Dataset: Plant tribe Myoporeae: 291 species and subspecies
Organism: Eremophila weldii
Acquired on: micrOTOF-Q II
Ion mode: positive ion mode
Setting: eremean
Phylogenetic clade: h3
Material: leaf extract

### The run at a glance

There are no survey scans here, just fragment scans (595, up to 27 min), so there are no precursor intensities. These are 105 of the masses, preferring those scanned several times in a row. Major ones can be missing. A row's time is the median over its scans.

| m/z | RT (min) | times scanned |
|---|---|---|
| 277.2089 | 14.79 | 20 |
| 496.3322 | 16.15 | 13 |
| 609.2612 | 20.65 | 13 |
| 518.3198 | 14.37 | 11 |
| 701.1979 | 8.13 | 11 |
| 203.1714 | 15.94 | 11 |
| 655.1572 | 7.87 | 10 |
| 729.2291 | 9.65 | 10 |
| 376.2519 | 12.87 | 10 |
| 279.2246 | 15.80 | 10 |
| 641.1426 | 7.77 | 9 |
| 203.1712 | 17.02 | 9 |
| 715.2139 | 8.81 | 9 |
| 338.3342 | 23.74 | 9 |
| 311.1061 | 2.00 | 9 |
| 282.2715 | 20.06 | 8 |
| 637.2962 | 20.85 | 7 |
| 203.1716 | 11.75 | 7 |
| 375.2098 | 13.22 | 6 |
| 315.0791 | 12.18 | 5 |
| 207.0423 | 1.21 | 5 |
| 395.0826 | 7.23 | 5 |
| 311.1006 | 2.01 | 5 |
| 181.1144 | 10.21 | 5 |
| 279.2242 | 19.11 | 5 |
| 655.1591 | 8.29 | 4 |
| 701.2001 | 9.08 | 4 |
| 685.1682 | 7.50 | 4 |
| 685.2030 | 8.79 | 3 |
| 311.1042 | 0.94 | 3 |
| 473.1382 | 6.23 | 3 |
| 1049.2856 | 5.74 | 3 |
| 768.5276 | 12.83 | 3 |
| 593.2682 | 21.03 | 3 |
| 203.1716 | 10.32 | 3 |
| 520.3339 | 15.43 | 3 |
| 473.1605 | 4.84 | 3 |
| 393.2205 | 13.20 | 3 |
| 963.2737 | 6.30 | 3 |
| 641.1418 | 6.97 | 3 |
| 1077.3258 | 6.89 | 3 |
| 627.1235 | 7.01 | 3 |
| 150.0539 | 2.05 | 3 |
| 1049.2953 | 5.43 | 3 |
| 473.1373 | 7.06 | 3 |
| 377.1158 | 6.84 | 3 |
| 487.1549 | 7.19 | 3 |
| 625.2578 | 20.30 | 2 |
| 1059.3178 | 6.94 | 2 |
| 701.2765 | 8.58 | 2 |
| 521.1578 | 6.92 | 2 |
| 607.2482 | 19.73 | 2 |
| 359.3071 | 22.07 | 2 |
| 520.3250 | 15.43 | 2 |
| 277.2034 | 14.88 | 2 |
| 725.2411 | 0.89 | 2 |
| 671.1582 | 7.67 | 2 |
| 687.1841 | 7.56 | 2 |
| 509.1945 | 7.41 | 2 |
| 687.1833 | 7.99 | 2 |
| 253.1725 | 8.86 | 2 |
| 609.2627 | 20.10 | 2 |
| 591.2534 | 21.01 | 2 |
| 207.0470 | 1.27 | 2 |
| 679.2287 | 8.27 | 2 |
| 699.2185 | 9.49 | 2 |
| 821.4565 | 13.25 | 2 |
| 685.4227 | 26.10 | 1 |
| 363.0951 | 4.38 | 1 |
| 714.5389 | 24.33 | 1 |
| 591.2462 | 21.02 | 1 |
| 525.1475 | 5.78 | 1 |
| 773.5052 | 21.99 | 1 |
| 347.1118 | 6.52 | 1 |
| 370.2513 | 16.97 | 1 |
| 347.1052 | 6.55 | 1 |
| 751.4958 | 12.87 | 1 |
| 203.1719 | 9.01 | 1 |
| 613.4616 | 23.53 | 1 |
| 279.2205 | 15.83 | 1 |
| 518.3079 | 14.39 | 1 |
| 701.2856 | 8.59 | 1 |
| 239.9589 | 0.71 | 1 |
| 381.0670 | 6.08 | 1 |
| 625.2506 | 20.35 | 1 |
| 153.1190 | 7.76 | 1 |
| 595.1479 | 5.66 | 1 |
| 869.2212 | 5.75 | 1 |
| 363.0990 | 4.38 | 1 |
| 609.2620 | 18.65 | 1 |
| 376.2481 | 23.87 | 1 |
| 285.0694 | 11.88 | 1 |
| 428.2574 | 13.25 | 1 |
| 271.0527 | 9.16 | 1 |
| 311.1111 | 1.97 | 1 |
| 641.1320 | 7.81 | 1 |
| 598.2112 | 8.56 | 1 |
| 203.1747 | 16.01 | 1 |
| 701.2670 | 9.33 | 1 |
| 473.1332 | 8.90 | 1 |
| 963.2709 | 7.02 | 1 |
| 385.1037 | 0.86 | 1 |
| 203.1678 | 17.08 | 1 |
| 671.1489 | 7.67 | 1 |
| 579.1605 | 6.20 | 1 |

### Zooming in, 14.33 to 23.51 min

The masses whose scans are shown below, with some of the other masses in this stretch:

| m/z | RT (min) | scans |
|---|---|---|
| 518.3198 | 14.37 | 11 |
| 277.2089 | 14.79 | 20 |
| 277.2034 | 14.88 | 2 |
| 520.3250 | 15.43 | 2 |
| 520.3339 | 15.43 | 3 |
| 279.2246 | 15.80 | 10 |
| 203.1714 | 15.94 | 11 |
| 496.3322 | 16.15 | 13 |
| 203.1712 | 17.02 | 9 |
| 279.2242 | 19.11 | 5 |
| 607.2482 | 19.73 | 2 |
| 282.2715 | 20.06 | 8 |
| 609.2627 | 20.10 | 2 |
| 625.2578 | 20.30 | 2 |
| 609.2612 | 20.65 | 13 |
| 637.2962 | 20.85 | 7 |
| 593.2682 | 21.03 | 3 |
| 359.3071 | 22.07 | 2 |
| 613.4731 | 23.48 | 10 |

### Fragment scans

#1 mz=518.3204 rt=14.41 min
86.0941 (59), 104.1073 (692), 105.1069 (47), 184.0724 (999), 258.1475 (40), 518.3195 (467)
C26H49NO7P+; most likely C26H48NO7P as [M+H]+. No structure assigned. Likely class: Glycerophospholipids.
Assigned peaks: 104.1073: C5H14NO+; 184.0724: C5H15NO4P+; 518.3195: C26H49NO7P+ (precursor)

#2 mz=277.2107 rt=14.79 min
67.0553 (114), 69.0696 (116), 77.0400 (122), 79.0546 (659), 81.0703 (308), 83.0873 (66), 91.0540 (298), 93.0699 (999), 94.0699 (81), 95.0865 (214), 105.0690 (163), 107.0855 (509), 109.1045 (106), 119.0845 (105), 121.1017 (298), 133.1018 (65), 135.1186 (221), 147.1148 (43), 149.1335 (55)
Best ion formula, uncertain: C16H30NaO2+. A better scan would help confirm this.
Assigned peaks: 67.0553: C5H7+; 69.0696: C5H9+; 77.0400: C6H5+; 79.0546: C6H7+; 81.0703: C6H9+ (loss of C10H21NaO2); 83.0873: C6H11+ (loss of C10H19NaO2); 91.0540: C7H7+; 93.0699: C7H9+; 95.0865: C7H11+ (loss of C9H19NaO2); 107.0855: C8H11+; 121.1017: C9H13+; 133.1018: C10H13+; 149.1335: C11H17+

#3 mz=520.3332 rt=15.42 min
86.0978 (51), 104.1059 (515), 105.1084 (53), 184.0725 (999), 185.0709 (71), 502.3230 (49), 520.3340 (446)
A weak lead: LPC 18:2, C26H50NO7P, [M+H]+.
Assigned peaks: 86.0978: C5H12N+; 104.1059: C5H14NO+; 184.0725: C5H15NO4P+; 502.3230: C26H49NO6P+ (loss of H2O); 520.3340: C26H51NO7P+ (precursor)

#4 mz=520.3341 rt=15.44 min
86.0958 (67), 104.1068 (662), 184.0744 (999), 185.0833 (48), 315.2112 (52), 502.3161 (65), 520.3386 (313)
A weak lead: LPC 18:2, C26H50NO7P, [M+H]+.
Assigned peaks: 86.0958: C5H12N+; 104.1068: C5H14NO+; 315.2112: C17H32O3P+; 520.3386: C26H51NO7P+ (precursor)

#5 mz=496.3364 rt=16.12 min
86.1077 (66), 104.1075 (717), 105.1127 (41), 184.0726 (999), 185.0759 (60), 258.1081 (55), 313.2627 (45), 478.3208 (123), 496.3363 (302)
Composition C24H51NO7P+; not identified further. Likely class: Glycerophospholipids. A better scan would help confirm this.
Assigned peaks: 104.1075: C5H14NO+; 184.0726: C5H15NO4P+; 258.1081: C8H21NO6P+; 496.3363: C24H51NO7P+ (precursor)

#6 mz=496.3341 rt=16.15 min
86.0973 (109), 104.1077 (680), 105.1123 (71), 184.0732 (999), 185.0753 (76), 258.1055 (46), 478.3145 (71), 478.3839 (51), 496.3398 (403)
Composition C24H51NO7P+; not identified further. Likely class: Glycerophospholipids. A better scan would help confirm this.
Assigned peaks: 86.0973: C5H12N+; 104.1077: C5H14NO+; 184.0732: C5H15NO4P+; 496.3398: C24H51NO7P+ (precursor)

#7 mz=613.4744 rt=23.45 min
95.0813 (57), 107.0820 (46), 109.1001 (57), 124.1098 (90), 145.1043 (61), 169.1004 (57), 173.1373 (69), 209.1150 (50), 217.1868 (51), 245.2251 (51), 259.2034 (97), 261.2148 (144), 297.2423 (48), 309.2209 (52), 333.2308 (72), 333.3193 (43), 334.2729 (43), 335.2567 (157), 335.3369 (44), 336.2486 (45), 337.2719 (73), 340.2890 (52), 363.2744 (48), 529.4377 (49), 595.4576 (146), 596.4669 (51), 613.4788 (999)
Composition C39H65O5+; not identified further. A better scan would help confirm this.

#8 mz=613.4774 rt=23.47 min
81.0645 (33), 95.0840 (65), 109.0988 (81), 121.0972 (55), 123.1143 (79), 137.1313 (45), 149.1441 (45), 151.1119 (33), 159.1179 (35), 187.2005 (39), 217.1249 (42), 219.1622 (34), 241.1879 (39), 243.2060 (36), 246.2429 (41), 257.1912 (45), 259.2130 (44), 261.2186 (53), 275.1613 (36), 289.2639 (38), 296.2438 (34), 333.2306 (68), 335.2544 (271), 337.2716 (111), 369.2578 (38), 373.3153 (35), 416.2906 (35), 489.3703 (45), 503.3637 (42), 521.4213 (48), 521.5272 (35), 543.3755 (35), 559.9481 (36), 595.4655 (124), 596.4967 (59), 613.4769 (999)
Best ion formula, uncertain: C37H66NaO5+.
Assigned peaks: 151.1119: C10H15O+; 159.1179: C12H15+; 257.1912: C18H25O+; 369.2578: C19H38NaO5+; 595.4655: C37H64NaO4+ (loss of H2O); 613.4769: C37H66NaO5+ (precursor)

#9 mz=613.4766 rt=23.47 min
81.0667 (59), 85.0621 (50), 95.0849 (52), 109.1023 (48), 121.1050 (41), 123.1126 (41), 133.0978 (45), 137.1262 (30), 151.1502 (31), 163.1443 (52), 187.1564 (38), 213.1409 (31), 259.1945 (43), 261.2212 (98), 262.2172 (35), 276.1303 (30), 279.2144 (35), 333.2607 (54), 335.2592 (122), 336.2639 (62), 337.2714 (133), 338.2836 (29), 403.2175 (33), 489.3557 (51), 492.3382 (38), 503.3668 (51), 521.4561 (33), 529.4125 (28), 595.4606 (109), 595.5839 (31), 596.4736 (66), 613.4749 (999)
Best ion formula, uncertain: C37H66NaO5+.
Assigned peaks: 109.1023: C8H13+; 279.2144: C14H31O5+; 613.4749: C37H66NaO5+ (precursor)

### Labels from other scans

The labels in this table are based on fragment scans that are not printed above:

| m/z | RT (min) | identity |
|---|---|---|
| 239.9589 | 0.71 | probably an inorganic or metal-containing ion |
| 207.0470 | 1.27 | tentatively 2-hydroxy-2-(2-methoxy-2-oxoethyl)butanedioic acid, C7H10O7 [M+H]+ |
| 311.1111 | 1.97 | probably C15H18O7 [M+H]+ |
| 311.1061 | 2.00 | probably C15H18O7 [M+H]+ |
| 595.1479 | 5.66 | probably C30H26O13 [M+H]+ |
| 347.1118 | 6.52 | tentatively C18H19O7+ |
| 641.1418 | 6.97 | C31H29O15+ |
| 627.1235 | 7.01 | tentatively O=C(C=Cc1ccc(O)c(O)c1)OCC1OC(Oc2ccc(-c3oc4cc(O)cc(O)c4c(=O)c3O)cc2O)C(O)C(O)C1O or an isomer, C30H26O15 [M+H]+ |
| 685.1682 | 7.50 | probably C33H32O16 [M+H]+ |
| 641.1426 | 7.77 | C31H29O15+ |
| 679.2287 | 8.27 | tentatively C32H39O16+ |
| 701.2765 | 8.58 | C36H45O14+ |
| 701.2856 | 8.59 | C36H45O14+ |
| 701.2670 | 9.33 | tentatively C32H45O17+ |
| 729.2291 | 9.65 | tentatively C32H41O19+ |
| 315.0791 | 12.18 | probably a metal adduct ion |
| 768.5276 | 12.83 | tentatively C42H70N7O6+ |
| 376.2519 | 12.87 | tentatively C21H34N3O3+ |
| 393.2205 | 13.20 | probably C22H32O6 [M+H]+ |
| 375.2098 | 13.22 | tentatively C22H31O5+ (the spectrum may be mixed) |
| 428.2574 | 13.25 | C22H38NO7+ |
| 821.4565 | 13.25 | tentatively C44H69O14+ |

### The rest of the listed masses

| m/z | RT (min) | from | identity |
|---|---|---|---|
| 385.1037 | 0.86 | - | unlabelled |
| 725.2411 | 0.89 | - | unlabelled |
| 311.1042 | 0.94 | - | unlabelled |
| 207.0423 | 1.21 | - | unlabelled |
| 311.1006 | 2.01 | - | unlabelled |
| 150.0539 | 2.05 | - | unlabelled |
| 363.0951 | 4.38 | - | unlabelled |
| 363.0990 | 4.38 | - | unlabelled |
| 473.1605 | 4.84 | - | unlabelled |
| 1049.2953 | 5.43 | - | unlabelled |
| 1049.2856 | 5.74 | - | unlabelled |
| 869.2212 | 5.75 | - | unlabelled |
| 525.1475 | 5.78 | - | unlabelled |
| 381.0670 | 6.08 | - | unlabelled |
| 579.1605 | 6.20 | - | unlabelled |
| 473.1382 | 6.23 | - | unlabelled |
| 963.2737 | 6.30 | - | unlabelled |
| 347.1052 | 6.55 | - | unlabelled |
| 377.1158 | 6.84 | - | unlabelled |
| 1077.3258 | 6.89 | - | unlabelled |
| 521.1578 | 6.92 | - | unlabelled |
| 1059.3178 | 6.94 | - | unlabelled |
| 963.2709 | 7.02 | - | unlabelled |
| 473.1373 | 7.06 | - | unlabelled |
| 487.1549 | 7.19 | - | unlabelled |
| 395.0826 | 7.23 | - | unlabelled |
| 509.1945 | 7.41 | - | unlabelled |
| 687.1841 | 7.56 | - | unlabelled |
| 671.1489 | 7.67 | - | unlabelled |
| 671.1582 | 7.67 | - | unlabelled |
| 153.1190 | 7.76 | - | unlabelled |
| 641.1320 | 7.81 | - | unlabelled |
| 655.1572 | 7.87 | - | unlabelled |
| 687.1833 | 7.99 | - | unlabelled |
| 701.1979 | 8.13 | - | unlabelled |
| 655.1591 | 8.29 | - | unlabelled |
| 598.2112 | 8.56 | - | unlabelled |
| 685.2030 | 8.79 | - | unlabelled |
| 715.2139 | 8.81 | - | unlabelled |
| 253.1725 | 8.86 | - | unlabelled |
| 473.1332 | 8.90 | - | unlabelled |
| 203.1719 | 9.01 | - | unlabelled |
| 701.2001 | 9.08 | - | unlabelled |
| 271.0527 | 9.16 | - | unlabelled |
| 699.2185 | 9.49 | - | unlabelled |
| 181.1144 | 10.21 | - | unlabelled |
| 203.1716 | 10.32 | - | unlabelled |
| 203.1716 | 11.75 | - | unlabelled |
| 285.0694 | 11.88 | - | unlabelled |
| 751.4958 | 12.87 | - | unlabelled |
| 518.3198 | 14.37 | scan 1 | probably C26H48NO7P [M+H]+ |
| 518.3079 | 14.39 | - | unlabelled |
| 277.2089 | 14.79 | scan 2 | tentatively C16H30NaO2+ |
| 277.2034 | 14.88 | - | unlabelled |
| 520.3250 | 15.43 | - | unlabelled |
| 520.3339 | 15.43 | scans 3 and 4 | tentatively LPC 18:2, C26H50NO7P [M+H]+ |
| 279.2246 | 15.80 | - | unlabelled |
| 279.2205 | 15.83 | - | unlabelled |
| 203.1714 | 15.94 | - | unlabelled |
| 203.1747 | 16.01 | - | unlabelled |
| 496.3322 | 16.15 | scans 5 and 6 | probably C24H51NO7P+ |
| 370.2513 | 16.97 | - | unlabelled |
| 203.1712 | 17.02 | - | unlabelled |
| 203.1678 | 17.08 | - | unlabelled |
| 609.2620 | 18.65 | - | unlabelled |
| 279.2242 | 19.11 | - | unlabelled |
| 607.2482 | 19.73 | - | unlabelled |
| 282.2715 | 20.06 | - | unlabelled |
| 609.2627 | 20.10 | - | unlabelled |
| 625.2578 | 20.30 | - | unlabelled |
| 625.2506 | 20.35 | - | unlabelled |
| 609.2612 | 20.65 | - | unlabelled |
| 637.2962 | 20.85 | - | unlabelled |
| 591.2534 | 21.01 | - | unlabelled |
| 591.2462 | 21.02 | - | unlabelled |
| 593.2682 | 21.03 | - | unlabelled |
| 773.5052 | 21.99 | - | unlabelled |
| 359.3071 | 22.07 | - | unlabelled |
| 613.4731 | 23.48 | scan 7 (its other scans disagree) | probably C39H65O5+ |
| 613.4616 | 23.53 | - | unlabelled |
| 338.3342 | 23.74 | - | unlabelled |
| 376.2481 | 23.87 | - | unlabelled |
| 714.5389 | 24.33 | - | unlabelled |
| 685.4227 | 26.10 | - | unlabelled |